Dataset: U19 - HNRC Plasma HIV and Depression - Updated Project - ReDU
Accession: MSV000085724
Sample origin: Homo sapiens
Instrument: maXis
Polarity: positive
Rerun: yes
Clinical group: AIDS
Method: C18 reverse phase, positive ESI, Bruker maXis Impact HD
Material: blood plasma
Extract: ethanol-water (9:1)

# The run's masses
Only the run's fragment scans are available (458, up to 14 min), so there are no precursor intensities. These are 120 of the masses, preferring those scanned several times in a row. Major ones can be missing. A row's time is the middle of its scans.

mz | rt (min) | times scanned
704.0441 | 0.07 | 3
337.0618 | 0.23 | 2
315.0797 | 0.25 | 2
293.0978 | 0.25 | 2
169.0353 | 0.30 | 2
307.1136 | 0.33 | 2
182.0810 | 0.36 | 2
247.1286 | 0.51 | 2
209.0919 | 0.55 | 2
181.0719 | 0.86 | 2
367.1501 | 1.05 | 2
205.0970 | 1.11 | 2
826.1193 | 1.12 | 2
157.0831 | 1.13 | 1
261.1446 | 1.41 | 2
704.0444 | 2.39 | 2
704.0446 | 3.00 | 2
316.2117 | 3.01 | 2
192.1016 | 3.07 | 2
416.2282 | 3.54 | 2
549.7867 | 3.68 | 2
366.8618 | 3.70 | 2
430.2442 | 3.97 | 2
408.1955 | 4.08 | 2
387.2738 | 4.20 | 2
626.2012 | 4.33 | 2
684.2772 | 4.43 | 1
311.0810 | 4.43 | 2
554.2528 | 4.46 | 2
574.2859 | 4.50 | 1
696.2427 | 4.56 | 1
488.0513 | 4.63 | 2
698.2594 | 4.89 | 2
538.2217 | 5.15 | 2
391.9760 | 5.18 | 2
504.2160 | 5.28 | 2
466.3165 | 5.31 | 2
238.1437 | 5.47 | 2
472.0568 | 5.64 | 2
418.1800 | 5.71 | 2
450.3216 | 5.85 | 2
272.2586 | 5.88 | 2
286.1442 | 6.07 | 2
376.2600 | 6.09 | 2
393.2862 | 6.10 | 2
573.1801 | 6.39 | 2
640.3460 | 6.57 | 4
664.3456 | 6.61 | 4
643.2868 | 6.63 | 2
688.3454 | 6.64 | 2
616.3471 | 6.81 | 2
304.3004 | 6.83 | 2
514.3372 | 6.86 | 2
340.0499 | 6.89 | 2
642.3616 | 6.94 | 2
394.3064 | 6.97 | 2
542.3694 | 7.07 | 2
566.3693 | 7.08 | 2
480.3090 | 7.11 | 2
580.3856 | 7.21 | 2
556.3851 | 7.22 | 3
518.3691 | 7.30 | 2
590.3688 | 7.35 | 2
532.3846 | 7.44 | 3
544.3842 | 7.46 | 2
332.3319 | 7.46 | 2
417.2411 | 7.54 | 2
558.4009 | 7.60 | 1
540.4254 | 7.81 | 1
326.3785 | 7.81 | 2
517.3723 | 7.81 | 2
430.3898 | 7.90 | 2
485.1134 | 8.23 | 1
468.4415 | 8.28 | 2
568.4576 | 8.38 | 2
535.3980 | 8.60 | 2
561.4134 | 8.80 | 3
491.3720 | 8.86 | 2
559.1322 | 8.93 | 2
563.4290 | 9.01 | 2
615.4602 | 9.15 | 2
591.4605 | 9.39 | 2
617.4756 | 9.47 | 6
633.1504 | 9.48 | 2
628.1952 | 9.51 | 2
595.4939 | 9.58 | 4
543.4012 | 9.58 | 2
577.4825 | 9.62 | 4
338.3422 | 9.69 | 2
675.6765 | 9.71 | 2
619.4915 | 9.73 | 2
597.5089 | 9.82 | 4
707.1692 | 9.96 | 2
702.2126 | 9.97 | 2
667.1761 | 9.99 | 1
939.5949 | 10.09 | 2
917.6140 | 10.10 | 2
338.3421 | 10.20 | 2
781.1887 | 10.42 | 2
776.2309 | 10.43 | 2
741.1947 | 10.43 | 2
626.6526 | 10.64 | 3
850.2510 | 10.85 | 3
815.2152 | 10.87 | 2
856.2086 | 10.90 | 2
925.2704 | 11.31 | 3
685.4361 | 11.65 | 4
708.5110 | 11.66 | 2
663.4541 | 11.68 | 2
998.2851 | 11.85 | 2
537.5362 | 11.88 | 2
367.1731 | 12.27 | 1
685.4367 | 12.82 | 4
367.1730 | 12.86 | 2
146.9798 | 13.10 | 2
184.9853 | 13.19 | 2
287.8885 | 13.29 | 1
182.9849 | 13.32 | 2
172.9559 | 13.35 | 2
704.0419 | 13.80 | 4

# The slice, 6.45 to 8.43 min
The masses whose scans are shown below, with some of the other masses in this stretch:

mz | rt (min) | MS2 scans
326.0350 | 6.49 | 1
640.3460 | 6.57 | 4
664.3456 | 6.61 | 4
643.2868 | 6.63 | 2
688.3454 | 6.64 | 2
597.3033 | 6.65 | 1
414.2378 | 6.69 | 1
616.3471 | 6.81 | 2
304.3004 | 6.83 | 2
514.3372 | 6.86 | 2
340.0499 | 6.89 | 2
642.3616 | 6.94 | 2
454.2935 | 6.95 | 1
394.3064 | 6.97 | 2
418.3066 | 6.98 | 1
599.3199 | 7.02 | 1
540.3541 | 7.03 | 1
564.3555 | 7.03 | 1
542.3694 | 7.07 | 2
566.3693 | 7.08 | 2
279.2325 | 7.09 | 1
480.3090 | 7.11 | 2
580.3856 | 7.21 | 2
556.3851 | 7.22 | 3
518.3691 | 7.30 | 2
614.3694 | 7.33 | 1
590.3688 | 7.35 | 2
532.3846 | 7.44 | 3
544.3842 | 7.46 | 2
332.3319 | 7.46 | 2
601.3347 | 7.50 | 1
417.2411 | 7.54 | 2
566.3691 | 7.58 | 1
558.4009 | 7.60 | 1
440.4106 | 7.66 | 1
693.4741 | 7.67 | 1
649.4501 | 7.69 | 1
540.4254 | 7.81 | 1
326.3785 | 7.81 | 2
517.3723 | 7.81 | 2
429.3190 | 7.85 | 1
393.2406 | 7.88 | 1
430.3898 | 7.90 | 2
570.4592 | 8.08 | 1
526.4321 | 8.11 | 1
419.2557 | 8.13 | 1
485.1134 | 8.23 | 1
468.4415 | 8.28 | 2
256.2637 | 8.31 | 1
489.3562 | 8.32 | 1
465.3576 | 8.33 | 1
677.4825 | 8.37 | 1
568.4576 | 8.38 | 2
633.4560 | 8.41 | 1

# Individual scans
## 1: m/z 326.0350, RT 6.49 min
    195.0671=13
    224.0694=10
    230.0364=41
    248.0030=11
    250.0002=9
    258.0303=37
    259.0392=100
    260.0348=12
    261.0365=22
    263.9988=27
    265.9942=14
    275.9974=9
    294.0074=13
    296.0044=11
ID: Ion C15H14Cl2NO3+, likely [M+H]+ of C15H13Cl2NO3; structure open. Confidence 0.76.
Annotated peaks:
- 195.0671 C13H9NO+•
- 224.0694 C14H10NO2+
- 230.0364 C13H9ClNO+ loss of C2H5ClO2
- 248.0030 C13H8Cl2N+ loss of C2H6O3
- 258.0303 C14H9ClNO2+
- 259.0392 C14H10ClNO2+•
- 275.9974 C14H8Cl2NO+
- 294.0074 C14H10Cl2NO2+ loss of CH4O
Ranked candidates for C15H13Cl2NO3 [M+H]+:
- 0.05 COC(=O)c1ccccc1Nc1c(Cl)cc(O)c(C)c1Cl (in silico)
- 0.04 COC(=O)c1c(-c2cccc(Cl)c2Cl)cc(C)nc1CO (in silico)
- 0.03 COC(=O)c1c(-c2cccc(Cl)c2Cl)cc(CO)nc1C (in silico)
- 0.88 not listed

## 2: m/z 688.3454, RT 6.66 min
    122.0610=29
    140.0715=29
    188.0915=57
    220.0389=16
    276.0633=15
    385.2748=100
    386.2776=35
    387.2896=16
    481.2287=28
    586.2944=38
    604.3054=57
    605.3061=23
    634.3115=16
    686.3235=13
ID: [M+H]+ of C33H54NO12P; a weak lead is CCC=CCC=CCC=CCC=CCC=CCC=CCCC(=O)OC(CO)COP(=O)(O)OCCNCC1(O)OCC(O)C(O)C1O or something close to it. Confidence 0.51.
Annotated peaks:
- 188.0915 C8H14NO4+
- 276.0633 C10H15NO6P+
- 385.2748 C25H37O3+
- 387.2896 C25H39O3+
- 604.3054 C32H47NO8P+
- 634.3115 C33H49NO9P+ loss of 3 H2O
Ranked candidates for C33H54NO12P [M+H]+:
- 0.30 CCC=CCC=CCC=CCC=CCC=CCC=CCCC(=O)OC(CO)COP(=O)(O)OCCNCC1(O)OCC(O)C(O)C1O
- 0.30 CCC=CCC=CCC=CCC=CCC=CCC=CCCC(=O)OCC(O)COP(=O)(O)OCCNCC1(O)OCC(O)C(O)C1O
- 0.40 not listed

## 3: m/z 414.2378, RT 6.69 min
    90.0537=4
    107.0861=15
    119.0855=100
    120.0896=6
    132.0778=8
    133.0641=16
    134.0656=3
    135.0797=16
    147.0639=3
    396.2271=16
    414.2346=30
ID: Mass differences fit H2O to 396.2271. Formula candidates: C23H32N3O4+ 0.53. If right, neutral C23H31N3O4, [M+H]+. Assuming C23H32N3O4+: peaks explained: 396.2271 C23H30N3O3+, 135.0797 C9H11O+, 133.0641 C9H9O+, 119.0855 C9H11+, 107.0861 C8H11+. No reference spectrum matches.

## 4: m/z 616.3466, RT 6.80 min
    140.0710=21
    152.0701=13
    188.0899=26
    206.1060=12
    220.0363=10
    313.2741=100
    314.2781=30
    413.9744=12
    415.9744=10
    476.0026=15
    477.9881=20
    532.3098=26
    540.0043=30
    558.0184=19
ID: Composition C27H55NO12P+; not identified further. A better scan would help confirm this.

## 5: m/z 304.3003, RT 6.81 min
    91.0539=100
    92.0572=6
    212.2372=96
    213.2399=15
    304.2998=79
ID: Composition C21H38N+; not identified further. Confidence 1.00.
Annotated peaks:
- 91.0539 C7H7+
- 212.2372 C14H30N+ loss of C7H8
- 304.2998 C21H38N+ (precursor)

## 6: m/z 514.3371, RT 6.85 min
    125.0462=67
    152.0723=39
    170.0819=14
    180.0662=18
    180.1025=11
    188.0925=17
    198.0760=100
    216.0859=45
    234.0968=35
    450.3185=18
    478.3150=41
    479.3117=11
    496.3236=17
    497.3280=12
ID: Tentative composition C27H48NO8+. Confidence 0.54.
Annotated peaks:
- 125.0462 C6H7NO2+•
- 180.1025 C10H14NO2+
- 198.0760 C9H12NO4+
- 216.0859 C9H14NO5+
- 234.0968 C9H16NO6+
- 478.3150 C27H44NO6+ loss of 2 H2O
- 496.3236 C27H46NO7+ loss of H2O

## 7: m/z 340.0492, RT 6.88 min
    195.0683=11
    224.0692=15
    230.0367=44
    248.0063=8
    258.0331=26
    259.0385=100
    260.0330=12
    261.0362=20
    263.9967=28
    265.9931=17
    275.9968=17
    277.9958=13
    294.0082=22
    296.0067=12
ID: Ion C16H16Cl2NO3+, likely [M+H]+ of C16H15Cl2NO3; structure open. Confidence 0.96. Likely class: Benzene and substituted derivatives.
Annotated peaks:
- 195.0683 C13H9NO+•
- 224.0692 C14H10NO2+
- 230.0367 C13H9ClNO+
- 259.0385 C14H10ClNO2+•
- 263.9967 C13H8Cl2NO+ loss of C3H8O2
- 275.9968 C14H8Cl2NO+
- 294.0082 C14H10Cl2NO2+ loss of C2H6O
Ranked candidates for C16H15Cl2NO3 [M+H]+:
- 0.08 CCOC(=O)c1ccccc1Nc1c(Cl)ccc(CO)c1Cl (in silico)
- 0.04 CCOC(=O)c1ccccc1Nc1c(Cl)cc(O)c(C)c1Cl (in silico)
- 0.88 not listed

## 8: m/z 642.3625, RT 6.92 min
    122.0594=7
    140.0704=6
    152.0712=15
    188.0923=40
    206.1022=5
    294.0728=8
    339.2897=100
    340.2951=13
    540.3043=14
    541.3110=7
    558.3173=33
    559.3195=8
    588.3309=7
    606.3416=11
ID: Mass differences fit 2 H2O to 606.3416. By mass alone: 140.0704 C7H10NO2+. Formula: undetermined. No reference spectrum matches.

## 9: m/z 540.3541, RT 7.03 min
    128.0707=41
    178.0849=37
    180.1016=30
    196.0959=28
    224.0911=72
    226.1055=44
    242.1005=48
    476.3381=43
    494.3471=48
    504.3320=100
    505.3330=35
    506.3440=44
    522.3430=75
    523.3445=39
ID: Tentative composition C29H50NO8+. Confidence 0.86.
Annotated peaks:
- 128.0707 C6H10NO2+
- 178.0849 C10H12NO2+
- 180.1016 C10H14NO2+
- 196.0959 C10H14NO3+
- 224.0911 C11H14NO4+
- 242.1005 C11H16NO5+
- 476.3381 C28H46NO5+ loss of CH2O2 + H2O
- 494.3471 C28H48NO6+ loss of CH2O2
- 504.3320 C29H46NO6+ loss of 2 H2O
- 522.3430 C29H48NO7+ loss of H2O

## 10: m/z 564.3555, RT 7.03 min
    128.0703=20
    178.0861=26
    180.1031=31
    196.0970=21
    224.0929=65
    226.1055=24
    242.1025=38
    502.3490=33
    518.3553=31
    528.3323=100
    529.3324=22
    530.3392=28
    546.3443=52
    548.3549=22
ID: Mass differences fit H2O to 546.3443, 2 H2O to 528.3323. Formula: undetermined. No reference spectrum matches.

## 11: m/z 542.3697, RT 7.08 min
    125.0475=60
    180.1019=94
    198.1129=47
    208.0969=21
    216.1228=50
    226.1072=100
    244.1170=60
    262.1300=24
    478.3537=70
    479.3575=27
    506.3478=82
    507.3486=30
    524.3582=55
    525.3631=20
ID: Ion C29H52NO8+, likely [M+H]+ of C29H51NO8; structure open. Confidence 0.77.
Annotated peaks:
- 125.0475 C6H7NO2+•
- 180.1019 C10H14NO2+
- 198.1129 C10H16NO3+
- 208.0969 C11H14NO3+
- 216.1228 C10H18NO4+
- 226.1072 C11H16NO4+
- 244.1170 C11H18NO5+
- 478.3537 C28H48NO5+ loss of CH2O2 + H2O
- 506.3478 C29H48NO6+ loss of 2 H2O
- 524.3582 C29H50NO7+ loss of H2O

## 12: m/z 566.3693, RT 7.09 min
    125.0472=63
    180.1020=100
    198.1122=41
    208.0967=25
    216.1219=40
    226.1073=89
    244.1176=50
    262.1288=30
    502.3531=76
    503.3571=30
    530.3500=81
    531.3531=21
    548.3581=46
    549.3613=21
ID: Mass differences fit H2O to 548.3581, CH2O2 + H2O to 502.3531. Formula: undetermined. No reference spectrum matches.

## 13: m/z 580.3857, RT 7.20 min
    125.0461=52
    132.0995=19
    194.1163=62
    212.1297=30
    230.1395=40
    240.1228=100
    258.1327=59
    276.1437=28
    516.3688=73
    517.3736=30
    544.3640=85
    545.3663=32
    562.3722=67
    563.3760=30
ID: Tentative composition C32H54NO8+. Confidence 0.69.
Annotated peaks:
- 125.0461 C6H7NO2+•
- 194.1163 C11H16NO2+
- 240.1228 C12H18NO4+
- 258.1327 C12H20NO5+
- 276.1437 C12H22NO6+
- 516.3688 C31H50NO5+ loss of CH2O2 + H2O
- 544.3640 C32H50NO6+ loss of 2 H2O
- 562.3722 C32H52NO7+ loss of H2O

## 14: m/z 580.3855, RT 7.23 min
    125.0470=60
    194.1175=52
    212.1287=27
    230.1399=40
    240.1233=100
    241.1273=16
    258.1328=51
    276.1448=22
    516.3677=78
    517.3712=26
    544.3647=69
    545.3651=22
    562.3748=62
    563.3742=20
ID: Tentative composition C32H54NO8+. Confidence 0.69.
Annotated peaks:
- 125.0470 C6H7NO2+•
- 194.1175 C11H16NO2+
- 212.1287 C11H18NO3+
- 240.1233 C12H18NO4+
- 258.1328 C12H20NO5+
- 276.1448 C12H22NO6+
- 516.3677 C31H50NO5+ loss of CH2O2 + H2O
- 544.3647 C32H50NO6+ loss of 2 H2O
- 562.3748 C32H52NO7+ loss of H2O

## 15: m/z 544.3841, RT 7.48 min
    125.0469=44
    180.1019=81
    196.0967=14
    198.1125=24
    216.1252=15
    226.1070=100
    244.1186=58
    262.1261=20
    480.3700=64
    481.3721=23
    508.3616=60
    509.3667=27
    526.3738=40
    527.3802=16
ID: Ion C29H54NO8+, likely [M+H]+ of C29H53NO8; structure open. Confidence 0.97.
Annotated peaks:
- 125.0469 C6H7NO2+•
- 180.1019 C10H14NO2+
- 196.0967 C10H14NO3+
- 198.1125 C10H16NO3+
- 226.1070 C11H16NO4+
- 244.1186 C11H18NO5+
- 480.3700 C28H50NO5+ loss of CH2O2 + H2O
- 508.3616 C29H50NO6+ loss of 2 H2O
- 526.3738 C29H52NO7+ loss of H2O
Ranked candidates for C29H53NO8 [M+H]+:
- 0.08 CCCCCCCCC=CCCCCCCCC(=O)OCC1OC(O)(CNC(C(=O)O)C(C)C)C(O)C1O (in silico)
- 0.03 CCCCCCCCC=CCCCCCCCC(=O)OC1C(O)COC(O)(CNC(C(=O)O)C(C)C)C1O (in silico)
- 0.89 not listed

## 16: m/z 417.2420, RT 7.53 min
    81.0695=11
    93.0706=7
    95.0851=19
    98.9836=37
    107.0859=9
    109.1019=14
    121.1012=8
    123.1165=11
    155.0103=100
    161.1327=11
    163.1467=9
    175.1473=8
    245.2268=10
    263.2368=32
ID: Tentative composition C21H38O6P+. Confidence 0.64.
Annotated peaks:
- 81.0695 C6H9+
- 93.0706 C7H9+
- 95.0851 C7H11+
- 98.9836 H4O4P+
- 107.0859 C8H11+
- 109.1019 C8H13+
- 121.1012 C9H13+
- 123.1165 C9H15+
- 155.0103 C3H8O5P+
- 161.1327 C12H17+
- 175.1473 C13H19+
- 245.2268 C18H29+
- 263.2368 C18H31O+
Ranked candidates for C21H37O6P [M+H]+:
- 0.43 CPA(18:2(9Z,12Z)/0:0), CCCCCC=CCC=CCCCCCCCC(=O)OCC1COP(=O)(O)O1
- 0.57 not listed

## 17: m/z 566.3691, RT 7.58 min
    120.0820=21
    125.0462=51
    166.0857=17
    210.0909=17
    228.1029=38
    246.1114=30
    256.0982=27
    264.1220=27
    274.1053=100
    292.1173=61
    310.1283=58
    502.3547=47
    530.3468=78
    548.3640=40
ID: Ion C31H52NO8+, likely [M+H]+ of C31H51NO8; structure open. Confidence 0.98. Likely class: Carboxylic acids and derivatives.
Annotated peaks:
- 125.0462 C6H7NO2+•
- 166.0857 C9H12NO2+
- 210.0909 C14H12NO+
- 246.1114 C14H16NO3+
- 264.1220 C14H18NO4+
- 274.1053 C12H18O7+•
- 292.1173 C15H18NO5+
- 310.1283 C15H20NO6+
- 530.3468 C31H48NO6+ loss of 2 H2O

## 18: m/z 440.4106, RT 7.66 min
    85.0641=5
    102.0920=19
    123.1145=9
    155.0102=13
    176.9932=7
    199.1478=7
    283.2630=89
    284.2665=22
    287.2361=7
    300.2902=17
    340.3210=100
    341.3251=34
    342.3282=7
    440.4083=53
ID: Ion C27H54NO3+, likely [M+H]+ of C27H53NO3; structure open. Confidence 0.95. Likely class: Fatty Acyls.
Annotated peaks:
- 85.0641 C5H9O+
- 102.0920 C5H12NO+
- 199.1478 C15H19+
- 283.2630 C18H35O2+
- 300.2902 C18H38NO2+
- 340.3210 C21H42NO2+
- 440.4083 C27H54NO3+ (precursor)
Ranked candidates for C27H53NO3 [M+H]+:
- 0.21 CCCCCCCCCCCCCCCC(=O)OCCN1C(C)(C)CC(O)CC1(C)C (in silico)
- 0.79 not listed

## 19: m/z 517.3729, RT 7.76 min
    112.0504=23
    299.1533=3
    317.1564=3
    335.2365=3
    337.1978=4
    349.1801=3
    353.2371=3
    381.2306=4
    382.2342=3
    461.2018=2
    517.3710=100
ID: Tentative composition C26H54NaO8+. This ion alone may not settle the call.

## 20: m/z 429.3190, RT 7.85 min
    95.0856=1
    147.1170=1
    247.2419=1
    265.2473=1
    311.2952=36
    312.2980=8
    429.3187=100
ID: Formula candidates: C24H45O6+ 0.12. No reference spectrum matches.

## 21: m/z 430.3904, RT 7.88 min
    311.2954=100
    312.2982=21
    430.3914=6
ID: [M]+ of C25H52NO4; a weak lead is bis(2-hydroxyethyl)-methyl-(2-octadecanoyloxyethyl)azanium, CCCCCCCCCCCCCCCCCC(=O)OCC[N+](C)(CCO)CCO or something close to it. Confidence 0.62.
Annotated peaks:
- 311.2954 C20H39O2+
- 430.3914 C25H52NO4+ (precursor)

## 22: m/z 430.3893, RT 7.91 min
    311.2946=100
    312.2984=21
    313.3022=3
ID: [M]+ of C25H52NO4; a weak lead is bis(2-hydroxyethyl)-methyl-(2-octadecanoyloxyethyl)azanium, CCCCCCCCCCCCCCCCCC(=O)OCC[N+](C)(CCO)CCO or something close to it. Confidence 0.62.
Annotated peaks:
- 311.2946 C20H39O2+

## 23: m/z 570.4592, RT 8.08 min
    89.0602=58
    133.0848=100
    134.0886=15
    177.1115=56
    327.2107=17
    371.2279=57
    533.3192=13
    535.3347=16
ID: Ion C29H64NO9+, likely [M+NH4]+ of C29H60O9; structure open. Confidence 0.93. Likely class: Organooxygen compounds.
Annotated peaks:
- 89.0602 C4H9O2+
- 133.0848 C6H13O3+
- 177.1115 C8H17O4+
- 371.2279 C16H35O9+
Ranked candidates for C29H60O9 [M+NH4]+:
- 0.26 CCCCCCCCCCCC(C)OCCOCCOCCOCCOCCOCCOCCOCCO
- 0.14 CCCCCCCCCCCCCOCCOCCOCCOCCOCCOCCOCCOCCO
- 0.04 CCCCCCCCCCC(CC)OCCOCCOCCOCCOCCOCCOCCOCCO (in silico)
- 0.03 CCCCCCC(CCCCCC)OCCOCCOCCOCCOCCOCCOCCOCCO (in silico)
- 0.53 not listed

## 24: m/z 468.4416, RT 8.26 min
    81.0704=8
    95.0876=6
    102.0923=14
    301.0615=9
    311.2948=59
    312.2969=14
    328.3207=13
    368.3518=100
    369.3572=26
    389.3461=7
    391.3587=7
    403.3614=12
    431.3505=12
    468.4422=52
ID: [M+H]+ of C29H57NO3; a weak lead is CCCCCCCCCCCCCCCCCC(=O)OCCN1C(C)(C)CC(O)CC1(C)C or something close to it. Confidence 0.70. Likely class: Fatty Acyls. A better scan would help confirm this.
Annotated peaks:
- 81.0704 C6H9+
- 311.2948 C20H39O2+
- 328.3207 C20H42NO2+
- 368.3518 C23H46NO2+
- 468.4422 C29H58NO3+ (precursor)

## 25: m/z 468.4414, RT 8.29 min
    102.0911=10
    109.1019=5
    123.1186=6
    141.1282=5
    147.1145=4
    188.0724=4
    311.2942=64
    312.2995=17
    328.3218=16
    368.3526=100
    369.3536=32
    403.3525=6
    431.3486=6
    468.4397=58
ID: [M+H]+ of C29H57NO3; a weak lead is CCCCCCCCCCCCCCCCCC(=O)OCCN1C(C)(C)CC(O)CC1(C)C or something close to it. Confidence 0.70. Likely class: Fatty Acyls. A better scan would help confirm this.
Annotated peaks:
- 102.0911 C5H12NO+
- 109.1019 C8H13+
- 311.2942 C20H39O2+
- 328.3218 C20H42NO2+
- 368.3526 C23H46NO2+
- 468.4397 C29H58NO3+ (precursor)

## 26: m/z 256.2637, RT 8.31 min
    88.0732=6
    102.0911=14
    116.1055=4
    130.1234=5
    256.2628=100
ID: Composition C16H34NO+; not identified further. A better scan would help confirm this.

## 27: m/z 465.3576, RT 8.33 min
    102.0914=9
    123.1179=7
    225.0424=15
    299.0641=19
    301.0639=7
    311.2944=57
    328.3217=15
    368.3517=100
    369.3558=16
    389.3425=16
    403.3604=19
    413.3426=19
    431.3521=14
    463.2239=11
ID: By mass alone: 102.0914 C5H12NO+. Formula: undetermined. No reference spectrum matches.

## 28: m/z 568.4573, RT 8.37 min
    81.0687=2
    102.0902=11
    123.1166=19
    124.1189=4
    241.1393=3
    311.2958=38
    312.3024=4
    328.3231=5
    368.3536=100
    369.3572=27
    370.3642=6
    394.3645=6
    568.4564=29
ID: Ion C33H62NO6+, likely [M+H]+ of C33H61NO6; structure open. A better scan would help confirm this. Confidence 0.82.
Annotated peaks:
- 102.0902 C5H12NO+
- 123.1166 C9H15+
- 368.3536 C23H46NO2+
- 568.4564 C33H62NO6+ (precursor)
Ranked candidates for C33H61NO6 [M+H]+:
- 0.18 CCCCCCCCCCCCCCCCCC(=O)OCCN1C(C)(C)CC(OC(=O)CCC(=O)O)CC1(C)C (in silico)
- 0.82 not listed

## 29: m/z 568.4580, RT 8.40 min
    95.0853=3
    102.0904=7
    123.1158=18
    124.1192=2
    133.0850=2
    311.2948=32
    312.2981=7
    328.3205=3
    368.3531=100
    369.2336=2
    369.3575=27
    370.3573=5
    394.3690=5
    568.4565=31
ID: Ion C33H62NO6+, likely [M+H]+ of C33H61NO6; structure open. Confidence 0.85.
Annotated peaks:
- 102.0904 C5H12NO+
- 123.1158 C9H15+
- 311.2948 C20H39O2+
- 368.3531 C23H46NO2+
- 394.3690 C25H48NO2+
- 568.4565 C33H62NO6+ (precursor)
Ranked candidates for C33H61NO6 [M+H]+:
- 0.21 CCCCCCCCCCCCCCCCCC(=O)OCCN1C(C)(C)CC(OC(=O)CCC(=O)O)CC1(C)C (in silico)
- 0.79 not listed

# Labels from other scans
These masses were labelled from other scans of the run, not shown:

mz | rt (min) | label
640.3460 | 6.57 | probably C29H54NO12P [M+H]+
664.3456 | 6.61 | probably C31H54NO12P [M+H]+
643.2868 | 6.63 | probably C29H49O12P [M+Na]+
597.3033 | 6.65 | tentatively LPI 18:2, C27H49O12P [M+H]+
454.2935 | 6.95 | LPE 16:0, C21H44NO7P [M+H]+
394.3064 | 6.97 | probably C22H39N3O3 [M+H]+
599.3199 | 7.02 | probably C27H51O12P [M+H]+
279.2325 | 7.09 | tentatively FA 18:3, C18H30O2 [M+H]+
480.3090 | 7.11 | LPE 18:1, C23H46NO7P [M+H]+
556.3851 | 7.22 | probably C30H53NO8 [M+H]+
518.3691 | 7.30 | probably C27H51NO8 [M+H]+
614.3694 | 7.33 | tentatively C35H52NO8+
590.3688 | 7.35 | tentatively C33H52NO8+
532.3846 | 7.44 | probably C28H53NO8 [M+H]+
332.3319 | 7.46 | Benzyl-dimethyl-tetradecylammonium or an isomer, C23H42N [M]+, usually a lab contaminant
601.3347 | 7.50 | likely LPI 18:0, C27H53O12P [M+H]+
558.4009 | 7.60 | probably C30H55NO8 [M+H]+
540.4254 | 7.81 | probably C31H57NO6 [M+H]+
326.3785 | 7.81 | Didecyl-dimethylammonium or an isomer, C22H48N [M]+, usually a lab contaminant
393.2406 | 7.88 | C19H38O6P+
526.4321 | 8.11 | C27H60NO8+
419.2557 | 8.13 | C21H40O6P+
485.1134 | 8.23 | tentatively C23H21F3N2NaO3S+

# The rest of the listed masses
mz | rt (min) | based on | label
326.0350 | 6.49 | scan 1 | probably C15H13Cl2NO3 [M+H]+
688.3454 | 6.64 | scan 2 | tentatively CCC=CCC=CCC=CCC=CCC=CCC=CCCC(=O)OC(CO)COP(=O)(O)OCCNCC1(O)OCC(O)C(O)C1O or an isomer, C33H54NO12P [M+H]+
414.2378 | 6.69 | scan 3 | unknown
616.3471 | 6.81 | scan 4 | probably C27H55NO12P+
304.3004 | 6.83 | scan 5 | C21H38N+
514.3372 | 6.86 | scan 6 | tentatively C27H48NO8+
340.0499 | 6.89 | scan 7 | probably C16H15Cl2NO3 [M+H]+
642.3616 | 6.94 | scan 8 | unknown
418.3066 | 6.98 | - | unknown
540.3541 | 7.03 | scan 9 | tentatively C29H50NO8+
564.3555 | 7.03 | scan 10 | unknown
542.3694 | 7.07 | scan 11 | probably C29H51NO8 [M+H]+
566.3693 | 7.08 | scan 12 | unknown
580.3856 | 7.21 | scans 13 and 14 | tentatively C32H54NO8+
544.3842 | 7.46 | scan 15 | probably C29H53NO8 [M+H]+
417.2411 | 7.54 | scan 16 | tentatively C21H38O6P+
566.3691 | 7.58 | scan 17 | probably C31H51NO8 [M+H]+
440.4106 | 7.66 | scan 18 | probably C27H53NO3 [M+H]+
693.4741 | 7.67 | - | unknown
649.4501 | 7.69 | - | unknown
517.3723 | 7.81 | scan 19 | tentatively C26H54NaO8+
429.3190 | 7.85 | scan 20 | unknown
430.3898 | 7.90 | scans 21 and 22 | tentatively bis(2-hydroxyethyl)-methyl-(2-octadecanoyloxyethyl)azanium or an isomer, C25H52NO4 [M]+, usually a lab contaminant
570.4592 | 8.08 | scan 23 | probably C29H60O9 [M+NH4]+
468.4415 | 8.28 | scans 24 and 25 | tentatively CCCCCCCCCCCCCCCCCC(=O)OCCN1C(C)(C)CC(O)CC1(C)C or an isomer, C29H57NO3 [M+H]+, usually a lab contaminant
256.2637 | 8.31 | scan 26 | probably C16H34NO+
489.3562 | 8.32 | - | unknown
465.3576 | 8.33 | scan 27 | unknown
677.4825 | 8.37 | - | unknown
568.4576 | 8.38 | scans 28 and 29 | probably C33H61NO6 [M+H]+
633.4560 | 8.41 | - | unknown